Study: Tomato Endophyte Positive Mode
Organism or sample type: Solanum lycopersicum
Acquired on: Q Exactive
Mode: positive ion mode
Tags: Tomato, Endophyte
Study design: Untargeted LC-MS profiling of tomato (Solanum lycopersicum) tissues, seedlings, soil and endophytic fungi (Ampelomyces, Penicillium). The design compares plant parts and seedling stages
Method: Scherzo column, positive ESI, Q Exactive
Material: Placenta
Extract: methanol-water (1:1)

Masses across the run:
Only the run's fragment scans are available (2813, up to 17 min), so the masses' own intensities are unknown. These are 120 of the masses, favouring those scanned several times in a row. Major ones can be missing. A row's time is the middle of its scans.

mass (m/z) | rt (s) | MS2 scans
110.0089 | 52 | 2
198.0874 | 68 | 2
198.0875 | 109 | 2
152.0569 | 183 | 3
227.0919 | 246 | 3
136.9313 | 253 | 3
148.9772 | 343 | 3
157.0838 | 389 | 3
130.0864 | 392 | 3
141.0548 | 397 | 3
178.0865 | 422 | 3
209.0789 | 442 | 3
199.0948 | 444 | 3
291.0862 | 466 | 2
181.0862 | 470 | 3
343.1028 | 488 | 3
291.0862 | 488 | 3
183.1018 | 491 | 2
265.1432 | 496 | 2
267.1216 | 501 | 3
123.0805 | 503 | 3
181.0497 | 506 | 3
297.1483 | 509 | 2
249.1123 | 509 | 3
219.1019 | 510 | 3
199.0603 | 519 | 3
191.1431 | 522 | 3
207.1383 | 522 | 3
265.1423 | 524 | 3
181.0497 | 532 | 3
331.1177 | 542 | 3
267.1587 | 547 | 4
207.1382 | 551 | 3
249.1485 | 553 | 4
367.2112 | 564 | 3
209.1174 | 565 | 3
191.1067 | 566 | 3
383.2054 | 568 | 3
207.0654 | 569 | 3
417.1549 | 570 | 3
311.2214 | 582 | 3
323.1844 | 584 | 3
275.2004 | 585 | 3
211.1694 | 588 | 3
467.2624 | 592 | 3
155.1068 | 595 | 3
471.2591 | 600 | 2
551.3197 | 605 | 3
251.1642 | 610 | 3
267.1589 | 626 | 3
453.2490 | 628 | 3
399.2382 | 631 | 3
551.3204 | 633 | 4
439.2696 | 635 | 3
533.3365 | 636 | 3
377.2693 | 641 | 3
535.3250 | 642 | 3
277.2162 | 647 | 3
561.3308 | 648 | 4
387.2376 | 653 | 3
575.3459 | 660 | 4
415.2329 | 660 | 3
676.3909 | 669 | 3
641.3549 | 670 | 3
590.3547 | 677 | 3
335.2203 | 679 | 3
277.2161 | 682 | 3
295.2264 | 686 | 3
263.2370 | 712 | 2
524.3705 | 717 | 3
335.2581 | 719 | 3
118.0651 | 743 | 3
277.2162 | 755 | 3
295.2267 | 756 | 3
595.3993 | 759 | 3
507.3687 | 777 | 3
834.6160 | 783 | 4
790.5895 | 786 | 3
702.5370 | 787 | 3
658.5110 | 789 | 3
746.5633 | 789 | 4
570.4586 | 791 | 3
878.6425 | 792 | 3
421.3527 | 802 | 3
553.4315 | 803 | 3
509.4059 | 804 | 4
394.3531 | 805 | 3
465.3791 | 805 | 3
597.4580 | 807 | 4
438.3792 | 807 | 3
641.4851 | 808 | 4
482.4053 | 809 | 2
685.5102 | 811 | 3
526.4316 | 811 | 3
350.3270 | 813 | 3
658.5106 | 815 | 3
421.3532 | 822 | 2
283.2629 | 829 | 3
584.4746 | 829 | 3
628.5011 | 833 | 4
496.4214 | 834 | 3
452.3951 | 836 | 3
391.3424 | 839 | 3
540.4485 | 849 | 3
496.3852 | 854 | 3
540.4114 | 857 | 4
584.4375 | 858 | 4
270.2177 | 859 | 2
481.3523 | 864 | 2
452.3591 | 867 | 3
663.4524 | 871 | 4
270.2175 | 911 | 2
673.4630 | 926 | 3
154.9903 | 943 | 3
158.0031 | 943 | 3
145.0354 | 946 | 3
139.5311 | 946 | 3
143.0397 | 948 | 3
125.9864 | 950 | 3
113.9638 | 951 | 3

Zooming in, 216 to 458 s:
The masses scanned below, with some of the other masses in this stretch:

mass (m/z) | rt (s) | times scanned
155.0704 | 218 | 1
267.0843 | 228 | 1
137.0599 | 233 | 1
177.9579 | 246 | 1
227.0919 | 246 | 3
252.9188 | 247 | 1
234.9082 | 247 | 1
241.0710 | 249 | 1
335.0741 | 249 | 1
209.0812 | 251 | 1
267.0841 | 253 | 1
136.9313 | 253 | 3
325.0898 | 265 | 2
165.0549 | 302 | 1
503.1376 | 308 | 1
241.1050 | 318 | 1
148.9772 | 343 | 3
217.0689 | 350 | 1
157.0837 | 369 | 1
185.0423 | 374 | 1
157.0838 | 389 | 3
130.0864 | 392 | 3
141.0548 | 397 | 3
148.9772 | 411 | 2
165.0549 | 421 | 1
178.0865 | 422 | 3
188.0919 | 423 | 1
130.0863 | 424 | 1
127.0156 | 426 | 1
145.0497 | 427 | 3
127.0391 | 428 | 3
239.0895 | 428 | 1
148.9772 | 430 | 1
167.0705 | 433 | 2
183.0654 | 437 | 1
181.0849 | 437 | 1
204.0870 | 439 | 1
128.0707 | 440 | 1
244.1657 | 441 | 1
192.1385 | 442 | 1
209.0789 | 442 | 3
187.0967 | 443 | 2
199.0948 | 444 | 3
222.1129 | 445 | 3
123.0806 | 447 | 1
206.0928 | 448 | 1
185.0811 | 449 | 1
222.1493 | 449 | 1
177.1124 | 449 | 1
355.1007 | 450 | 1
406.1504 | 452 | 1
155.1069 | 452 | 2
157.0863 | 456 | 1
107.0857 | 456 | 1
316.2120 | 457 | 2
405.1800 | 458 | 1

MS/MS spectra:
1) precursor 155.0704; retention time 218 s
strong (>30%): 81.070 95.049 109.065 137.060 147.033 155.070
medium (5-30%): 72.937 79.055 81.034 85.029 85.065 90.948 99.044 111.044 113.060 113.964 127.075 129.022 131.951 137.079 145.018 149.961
Ion formula C8H11O3+; adduct and structure open. Confidence 1.00.
Fragment ions:
- 79.055 C6H7+ (loss of C2H4O3)
- 81.034 C5H5O+ (loss of C3H6O2)
- 81.070 C6H9+ (loss of C2H2O3)
- 85.029 C4H5O2+ (loss of C4H6O)
- 85.065 C5H9O+ (loss of C3H2O2)
- 95.049 C6H7O+ (loss of C2H4O2)
- 99.044 C5H7O2+ (loss of C3H4O)
- 109.065 C7H9O+ (loss of CH2O2)
- 111.044 C6H7O2+ (loss of C2H4O)
- 113.060 C6H9O2+ (loss of C2H2O)
- 127.075 C7H11O2+ (loss of CO)
- 137.060 C8H9O2+ (loss of H2O)
- 155.070 C8H11O3+ (precursor)

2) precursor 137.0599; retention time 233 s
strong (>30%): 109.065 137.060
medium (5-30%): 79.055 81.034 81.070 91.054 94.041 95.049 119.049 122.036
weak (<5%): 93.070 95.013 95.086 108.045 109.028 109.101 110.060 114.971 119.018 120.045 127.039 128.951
Ion formula C8H9O2+; adduct and structure open. Confidence 1.00.
Fragment ions:
- 79.055 C6H7+ (loss of C2H2O2)
- 81.034 C5H5O+ (loss of C3H4O)
- 81.070 C6H9+ (loss of C2O2)
- 91.054 C7H7+ (loss of CH2O2)
- 93.070 C7H9+ (loss of CO2)
- 94.041 C6H6O+•
- 95.049 C6H7O+ (loss of C2H2O)
- 109.065 C7H9O+ (loss of CO)
- 119.049 C8H7O+ (loss of H2O)
- 122.036 C7H6O2+•
- 137.060 C8H9O2+ (precursor)

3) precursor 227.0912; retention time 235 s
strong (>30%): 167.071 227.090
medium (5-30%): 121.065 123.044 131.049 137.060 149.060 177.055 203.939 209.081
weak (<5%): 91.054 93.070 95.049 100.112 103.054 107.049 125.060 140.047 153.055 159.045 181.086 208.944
Ion formula C11H15O5+; adduct and structure open. Confidence 1.00.
Fragment ions:
- 91.054 C7H7+
- 103.054 C8H7+
- 121.065 C8H9O+
- 123.044 C7H7O2+
- 131.049 C9H7O+
- 137.060 C8H9O2+ (loss of C3H6O3)
- 149.060 C9H9O2+ (loss of C2H6O3)
- 167.071 C9H11O3+ (loss of C2H4O2)
- 177.055 C10H9O3+
- 209.081 C11H13O4+ (loss of H2O)
- 227.090 C11H15O5+ (precursor)

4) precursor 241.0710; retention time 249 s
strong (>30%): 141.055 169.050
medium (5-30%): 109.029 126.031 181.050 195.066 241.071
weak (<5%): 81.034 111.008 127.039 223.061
Likely formula C11H12O6 ([M+H]+, ion C11H13O6+). Confidence 0.73.
Fragment ions:
- 81.034 C5H5O+
- 109.029 C6H5O2+
- 111.008 C5H3O3+
- 126.031 C6H6O3+•
- 141.055 C7H9O3+
- 169.050 C8H9O4+ (loss of C3H4O2)
- 181.050 C9H9O4+ (loss of C2H4O2)
- 195.066 C10H11O4+ (loss of CH2O2)
- 223.061 C11H11O5+ (loss of H2O)
- 241.071 C11H13O6+ (precursor)

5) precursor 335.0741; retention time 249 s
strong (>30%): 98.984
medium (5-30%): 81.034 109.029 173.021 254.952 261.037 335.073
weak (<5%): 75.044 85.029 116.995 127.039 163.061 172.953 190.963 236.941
Likely formula C9H19O11P ([M+H]+, ion C9H20O11P+). Confidence 1.00. Class: Glycerophospholipids.
Fragment ions:
- 81.034 C5H5O+
- 98.984 H4O4P+
- 109.029 C6H5O2+
- 163.061 C6H11O5+
- 173.021 C3H10O6P+
- 261.037 C6H14O9P+ (loss of C3H6O2)
- 335.073 C9H20O11P+ (precursor)
Possible structures for C9H19O11P [M+H]+ (probability):
- Glycerylphosphoinositol, O=P(O)(OCC(O)CO)OC1C(O)C(O)C(O)C(O)C1O, p=0.39
- O=P(O)(OCC(O)CO)OC1OC(CO)C(O)C(O)C1O, p=0.04
- O=P(O)(OC(CO)CO)OC1C(O)C(O)C(O)C(O)C1O (in silico), p=0.03
- not listed, p=0.54

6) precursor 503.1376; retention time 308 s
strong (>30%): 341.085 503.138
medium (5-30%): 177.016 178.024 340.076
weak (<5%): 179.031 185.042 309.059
Likely formula C19H28O14 ([M+Na]+, ion C19H28NaO14+). Confidence 0.99.
Fragment ions:
- 177.016 C7H6NaO4+
- 178.024 C7H7NaO4+•
- 179.031 C7H8NaO4+
- 185.042 C6H10NaO5+
- 309.059 C12H14NaO8+
- 340.076 C13H17NaO9+•
- 341.085 C13H18NaO9+
- 503.138 C19H28NaO14+ (precursor)
Possible structures for C19H28O14 [M+Na]+ (probability):
- COc1cc(O)cc(OC2OC(CO)C(O)C(O)C2O)c1OC1OC(CO)C(O)C(O)C1O (in silico), p=0.11
- COc1c(OC2OC(CO)C(O)C(O)C2O)ccc(OC2OC(CO)C(O)C(O)C2O)c1O (in silico), p=0.04
- COc1cc(OC2OC(CO)C(O)C(O)C2O)cc(O)c1OC1OC(CO)C(O)C(O)C1O (in silico), p=0.04
- not listed, p=0.81

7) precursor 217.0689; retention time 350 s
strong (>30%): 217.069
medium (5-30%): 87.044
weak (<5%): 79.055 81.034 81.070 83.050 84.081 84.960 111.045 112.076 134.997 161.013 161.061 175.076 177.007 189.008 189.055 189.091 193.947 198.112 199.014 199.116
By mass alone: 112.076 C6H10NO+, 87.044 C4H7O2+, 81.034 C5H5O+, 79.055 C6H7+. Formula: undetermined. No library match.

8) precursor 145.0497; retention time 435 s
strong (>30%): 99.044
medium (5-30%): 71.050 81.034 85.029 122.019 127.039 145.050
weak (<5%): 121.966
Ion formula C6H9O4+; adduct and structure open. Confidence 1.00.
Fragment ions:
- 71.050 C4H7O+ (loss of C2H2O3)
- 81.034 C5H5O+ (loss of CH2O2 + H2O)
- 85.029 C4H5O2+ (loss of C2H4O2)
- 99.044 C5H7O2+ (loss of CH2O2)
- 127.039 C6H7O3+ (loss of H2O)
- 145.050 C6H9O4+ (precursor)

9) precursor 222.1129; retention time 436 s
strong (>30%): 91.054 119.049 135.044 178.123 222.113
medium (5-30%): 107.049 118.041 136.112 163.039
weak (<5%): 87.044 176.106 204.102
Ion formula C12H16NO3+; adduct and structure open. Confidence 1.00.
Fragment ions:
- 87.044 C4H7O2+
- 91.054 C7H7+
- 107.049 C7H7O+
- 118.041 C8H6O+•
- 119.049 C8H7O+
- 135.044 C8H7O2+ (loss of C4H9NO)
- 136.112 C9H14N+ (loss of C3H2O3)
- 163.039 C9H7O3+ (loss of C3H9N)
- 178.123 C11H16NO+ (loss of CO2)
- 222.113 C12H16NO3+ (precursor)

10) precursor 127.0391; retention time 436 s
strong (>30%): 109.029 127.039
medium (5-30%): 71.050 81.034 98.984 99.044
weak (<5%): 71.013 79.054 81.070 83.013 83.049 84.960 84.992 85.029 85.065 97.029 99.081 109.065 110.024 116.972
Ion formula C6H7O3+; adduct and structure open. Confidence 1.00.
Fragment ions:
- 71.050 C4H7O+ (loss of C2O2)
- 81.034 C5H5O+ (loss of CH2O2)
- 83.049 C5H7O+ (loss of CO2)
- 84.992 C3HO3+ (loss of C3H6)
- 85.029 C4H5O2+ (loss of C2H2O)
- 97.029 C5H5O2+ (loss of CH2O)
- 99.044 C5H7O2+ (loss of CO)
- 109.029 C6H5O2+ (loss of H2O)
- 127.039 C6H7O3+ (precursor)

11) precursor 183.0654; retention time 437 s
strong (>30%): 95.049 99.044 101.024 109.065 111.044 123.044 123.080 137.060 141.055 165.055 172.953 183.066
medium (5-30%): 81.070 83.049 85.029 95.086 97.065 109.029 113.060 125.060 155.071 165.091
Ion formula C9H11O4+; adduct and structure open. Confidence 0.99.
Fragment ions:
- 81.070 C6H9+
- 83.049 C5H7O+
- 85.029 C4H5O2+ (loss of C5H6O2)
- 95.049 C6H7O+ (loss of C3H4O3)
- 95.086 C7H11+ (loss of C2O4)
- 97.065 C6H9O+ (loss of C3H2O3)
- 99.044 C5H7O2+ (loss of C4H4O2)
- 101.024 C4H5O3+ (loss of C5H6O)
- 109.029 C6H5O2+ (loss of C3H6O2)
- 109.065 C7H9O+ (loss of C2H2O3)
- 111.044 C6H7O2+ (loss of C3H4O2)
- 113.060 C6H9O2+ (loss of C3H2O2)
- 123.044 C7H7O2+ (loss of C2H4O2)
- 125.060 C7H9O2+ (loss of C2H2O2)
- 137.060 C8H9O2+ (loss of CH2O2)
- 141.055 C7H9O3+ (loss of C2H2O)
- 155.071 C8H11O3+ (loss of CO)
- 165.055 C9H9O3+ (loss of H2O)
- 183.066 C9H11O4+ (precursor)

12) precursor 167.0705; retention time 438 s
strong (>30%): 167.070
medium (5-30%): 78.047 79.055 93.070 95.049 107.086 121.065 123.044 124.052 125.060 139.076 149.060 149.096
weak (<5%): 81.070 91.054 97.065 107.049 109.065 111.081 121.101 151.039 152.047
Ion formula C9H11O3+; adduct and structure open. Confidence 1.00.
Fragment ions:
- 78.047 C6H6+•
- 79.055 C6H7+ (loss of C3H4O3)
- 81.070 C6H9+ (loss of C3H2O3)
- 91.054 C7H7+ (loss of C2H4O3)
- 93.070 C7H9+ (loss of C2H2O3)
- 95.049 C6H7O+ (loss of C3H4O2)
- 97.065 C6H9O+ (loss of C3H2O2)
- 107.049 C7H7O+ (loss of C2H4O2)
- 109.065 C7H9O+ (loss of C2H2O2)
- 111.081 C7H11O+ (loss of C2O2)
- 121.065 C8H9O+ (loss of CH2O2)
- 123.044 C7H7O2+ (loss of C2H4O)
- 124.052 C7H8O2+•
- 125.060 C7H9O2+ (loss of C2H2O)
- 139.076 C8H11O2+ (loss of CO)
- 149.060 C9H9O2+ (loss of H2O)
- 151.039 C8H7O3+ (loss of CH4)
- 152.047 C8H8O3+•
- 167.070 C9H11O3+ (precursor)

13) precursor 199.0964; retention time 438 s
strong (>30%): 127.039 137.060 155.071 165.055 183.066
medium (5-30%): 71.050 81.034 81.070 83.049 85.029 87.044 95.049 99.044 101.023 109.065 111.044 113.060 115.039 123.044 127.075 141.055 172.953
Likely formula C10H14O4 ([M+H]+, ion C10H15O4+). Confidence 0.84.
Fragment ions:
- 71.050 C4H7O+
- 81.034 C5H5O+
- 81.070 C6H9+
- 83.049 C5H7O+
- 85.029 C4H5O2+
- 87.044 C4H7O2+
- 95.049 C6H7O+
- 99.044 C5H7O2+
- 101.023 C4H5O3+ (loss of C6H10O)
- 109.065 C7H9O+ (loss of C3H6O3)
- 111.044 C6H7O2+ (loss of C4H8O2)
- 113.060 C6H9O2+ (loss of C4H6O2)
- 115.039 C5H7O3+ (loss of C5H8O)
- 123.044 C7H7O2+ (loss of C3H8O2)
- 127.039 C6H7O3+ (loss of C4H8O)
- 127.075 C7H11O2+ (loss of C3H4O2)
- 137.060 C8H9O2+ (loss of C2H6O2)
- 141.055 C7H9O3+ (loss of C3H6O)
- 155.071 C8H11O3+ (loss of C2H4O)
- 165.055 C9H9O3+
- 183.066 C9H11O4+ (loss of CH4)

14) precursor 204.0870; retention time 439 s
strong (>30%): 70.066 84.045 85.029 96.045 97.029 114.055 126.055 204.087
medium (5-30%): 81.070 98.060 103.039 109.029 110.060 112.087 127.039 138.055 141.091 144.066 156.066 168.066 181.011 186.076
Ion formula C8H14NO5+; adduct and structure open. Confidence 1.00. Class: Organooxygen compounds.
Fragment ions:
- 70.066 C4H8N+
- 81.070 C6H9+
- 84.045 C4H6NO+
- 85.029 C4H5O2+
- 96.045 C5H6NO+
- 97.029 C5H5O2+
- 98.060 C5H8NO+
- 103.039 C4H7O3+
- 109.029 C6H5O2+
- 110.060 C6H8NO+ (loss of C2H6O4)
- 114.055 C5H8NO2+ (loss of C3H6O3)
- 126.055 C6H8NO2+ (loss of C2H6O3)
- 127.039 C6H7O3+ (loss of C2H7NO2)
- 138.055 C7H8NO2+
- 144.066 C6H10NO3+ (loss of C2H4O2)
- 156.066 C7H10NO3+ (loss of CH4O2)
- 168.066 C8H10NO3+ (loss of 2 H2O)
- 186.076 C8H12NO4+ (loss of H2O)
- 204.087 C8H14NO5+ (precursor)

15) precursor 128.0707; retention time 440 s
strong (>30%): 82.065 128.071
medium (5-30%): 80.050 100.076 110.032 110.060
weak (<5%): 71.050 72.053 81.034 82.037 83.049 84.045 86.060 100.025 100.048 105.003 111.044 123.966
Ion formula C6H10NO2+; adduct and structure open. Confidence 1.00.
Fragment ions:
- 80.050 C5H6N+ (loss of CH4O2)
- 82.065 C5H8N+ (loss of CH2O2)
- 83.049 C5H7O+ (loss of CH3NO)
- 100.076 C5H10NO+ (loss of CO)
- 110.060 C6H8NO+ (loss of H2O)
- 111.044 C6H7O2+ (loss of NH3)
- 128.071 C6H10NO2+ (precursor)

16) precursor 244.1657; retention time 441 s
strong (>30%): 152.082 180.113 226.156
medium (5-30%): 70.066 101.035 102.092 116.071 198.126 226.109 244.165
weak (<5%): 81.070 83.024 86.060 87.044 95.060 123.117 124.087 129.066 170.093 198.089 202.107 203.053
Best ion formula, uncertain: C11H22N3O3+. Confidence 0.51.
Fragment ions:
- 70.066 C4H8N+
- 95.060 C5H7N2+
- 101.035 C3H5N2O2+
- 102.092 C5H12NO+
- 116.071 C5H10NO2+
- 124.087 C6H10N3+
- 170.093 C7H12N3O2+ (loss of C4H10O)
- 180.113 C9H14N3O+
- 226.156 C11H20N3O2+ (loss of H2O)
- 244.165 C11H22N3O3+ (precursor)

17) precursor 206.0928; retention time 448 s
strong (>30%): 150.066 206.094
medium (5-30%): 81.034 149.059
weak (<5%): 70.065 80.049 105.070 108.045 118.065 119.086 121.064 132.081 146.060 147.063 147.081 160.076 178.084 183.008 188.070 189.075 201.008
Likely formula C10H11N3O2 ([M+H]+, ion C10H12N3O2+). Confidence 0.92.
Fragment ions:
- 81.034 C5H5O+
- 108.045 C6H6NO+ (loss of C4H6N2O)
- 149.059 C7H7N3O+•
- 150.066 C7H8N3O+ (loss of C3H4O)
- 206.094 C10H12N3O2+ (precursor)

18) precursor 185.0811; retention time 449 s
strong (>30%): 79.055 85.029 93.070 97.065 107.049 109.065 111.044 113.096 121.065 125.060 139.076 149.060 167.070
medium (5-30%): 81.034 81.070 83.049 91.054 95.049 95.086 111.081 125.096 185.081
Ion formula C9H13O4+; adduct and structure open. Confidence 1.00.
Fragment ions:
- 79.055 C6H7+
- 81.034 C5H5O+
- 81.070 C6H9+
- 83.049 C5H7O+
- 85.029 C4H5O2+
- 91.054 C7H7+ (loss of C2H6O4)
- 93.070 C7H9+ (loss of C2H4O4)
- 95.049 C6H7O+ (loss of C3H6O3)
- 95.086 C7H11+ (loss of C2H2O4)
- 97.065 C6H9O+ (loss of C3H4O3)
- 107.049 C7H7O+ (loss of C2H6O3)
- 109.065 C7H9O+ (loss of C2H4O3)
- 111.044 C6H7O2+ (loss of C3H6O2)
- 111.081 C7H11O+ (loss of C2H2O3)
- 113.096 C7H13O+ (loss of C2O3)
- 121.065 C8H9O+ (loss of CH2O2 + H2O)
- 125.060 C7H9O2+ (loss of C2H4O2)
- 139.076 C8H11O2+ (loss of CH2O2)
- 149.060 C9H9O2+ (loss of 2 H2O)
- 167.070 C9H11O3+ (loss of H2O)
- 185.081 C9H13O4+ (precursor)

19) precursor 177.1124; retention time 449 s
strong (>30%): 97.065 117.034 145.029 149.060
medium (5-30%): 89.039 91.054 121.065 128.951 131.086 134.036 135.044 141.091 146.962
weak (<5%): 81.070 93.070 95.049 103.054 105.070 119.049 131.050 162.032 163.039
Likely formula C8H16O4 ([M+H]+, ion C8H17O4+). Some main peaks are unassigned, so the spectrum may be mixed.

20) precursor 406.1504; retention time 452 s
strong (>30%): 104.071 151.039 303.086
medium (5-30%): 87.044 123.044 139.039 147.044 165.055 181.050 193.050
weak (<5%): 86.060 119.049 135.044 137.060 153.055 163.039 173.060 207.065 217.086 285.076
Likely formula C20H23NO8 ([M+H]+, ion C20H24NO8+). Confidence 0.94. Class: Flavonoids.
Fragment ions:
- 87.044 C4H7O2+
- 104.071 C4H10NO2+
- 123.044 C7H7O2+
- 139.039 C7H7O3+
- 147.044 C9H7O2+
- 151.039 C8H7O3+
- 163.039 C9H7O3+
- 165.055 C9H9O3+
- 181.050 C9H9O4+
- 193.050 C10H9O4+
- 285.076 C16H13O5+
- 303.086 C16H15O6+
Possible structures for C20H23NO8 [M+H]+ (probability):
- O=C(O)CCCNCc1c(O)cc(O)c2c1OC(c1ccc(O)c(O)c1)C(O)C2 (in silico), p=0.20
- not listed, p=0.80

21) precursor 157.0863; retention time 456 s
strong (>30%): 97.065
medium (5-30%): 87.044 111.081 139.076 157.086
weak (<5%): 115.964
Ion formula C8H13O3+; adduct and structure open. Confidence 1.00.
Fragment ions:
- 87.044 C4H7O2+ (loss of C4H6O)
- 97.065 C6H9O+ (loss of C2H4O2)
- 111.081 C7H11O+ (loss of CH2O2)
- 139.076 C8H11O2+ (loss of H2O)
- 157.086 C8H13O3+ (precursor)

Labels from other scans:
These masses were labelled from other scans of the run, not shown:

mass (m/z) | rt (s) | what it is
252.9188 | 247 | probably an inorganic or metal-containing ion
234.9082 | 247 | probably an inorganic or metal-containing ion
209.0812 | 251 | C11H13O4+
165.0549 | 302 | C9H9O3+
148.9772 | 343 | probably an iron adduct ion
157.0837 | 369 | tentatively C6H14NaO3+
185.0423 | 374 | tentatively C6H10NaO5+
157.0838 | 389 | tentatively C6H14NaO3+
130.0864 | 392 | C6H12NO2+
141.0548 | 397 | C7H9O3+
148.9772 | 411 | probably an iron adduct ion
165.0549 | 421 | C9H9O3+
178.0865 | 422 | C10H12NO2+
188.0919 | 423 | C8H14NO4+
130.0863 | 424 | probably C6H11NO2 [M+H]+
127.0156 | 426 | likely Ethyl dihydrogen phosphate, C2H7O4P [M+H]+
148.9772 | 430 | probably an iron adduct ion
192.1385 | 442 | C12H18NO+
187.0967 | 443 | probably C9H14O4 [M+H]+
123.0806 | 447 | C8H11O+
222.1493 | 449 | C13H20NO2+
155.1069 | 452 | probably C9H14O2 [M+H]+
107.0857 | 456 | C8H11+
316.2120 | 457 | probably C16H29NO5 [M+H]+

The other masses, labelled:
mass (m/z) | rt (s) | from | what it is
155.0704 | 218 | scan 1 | C8H11O3+
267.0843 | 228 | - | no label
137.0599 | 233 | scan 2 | C8H9O2+
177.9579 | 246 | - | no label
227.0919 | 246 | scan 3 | C11H15O5+
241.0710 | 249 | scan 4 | probably C11H12O6 [M+H]+
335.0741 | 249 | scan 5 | probably C9H19O11P [M+H]+
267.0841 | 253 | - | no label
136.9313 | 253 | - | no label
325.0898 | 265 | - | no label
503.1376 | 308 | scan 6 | probably C19H28O14 [M+Na]+
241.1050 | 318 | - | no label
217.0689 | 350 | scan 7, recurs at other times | no label (perhaps background, or a peak's tail)
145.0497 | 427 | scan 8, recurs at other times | C6H9O4+ (perhaps background, or a peak's tail)
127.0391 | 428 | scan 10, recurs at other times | C6H7O3+ (perhaps background, or a peak's tail)
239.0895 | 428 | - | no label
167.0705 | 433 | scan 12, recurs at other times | C9H11O3+ (perhaps background, or a peak's tail)
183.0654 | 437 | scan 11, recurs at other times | C9H11O4+ (perhaps background, or a peak's tail)
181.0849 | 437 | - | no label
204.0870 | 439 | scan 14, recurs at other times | C8H14NO5+ (perhaps background, or a peak's tail)
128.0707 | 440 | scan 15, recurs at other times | C6H10NO2+ (perhaps background, or a peak's tail)
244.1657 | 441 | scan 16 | tentatively C11H22N3O3+
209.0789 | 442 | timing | probably [M+Na]+ of the molecule that gives 187.0967 (C9H14O4)
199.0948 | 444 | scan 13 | probably C10H14O4 [M+H]+
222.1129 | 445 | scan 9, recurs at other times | C12H16NO3+ (perhaps background, or a peak's tail)
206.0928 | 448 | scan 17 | probably C10H11N3O2 [M+H]+
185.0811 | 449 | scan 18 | C9H13O4+
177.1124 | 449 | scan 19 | probably C8H16O4 [M+H]+ (the spectrum may be mixed)
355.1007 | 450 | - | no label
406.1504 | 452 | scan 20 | probably C20H23NO8 [M+H]+
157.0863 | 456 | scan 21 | C8H13O3+
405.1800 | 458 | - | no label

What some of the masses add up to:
- At 443 s, 2 masses probably come from one molecule, C9H14O4: 187.0967 [M+H]+ and 209.0789 [M+Na]+.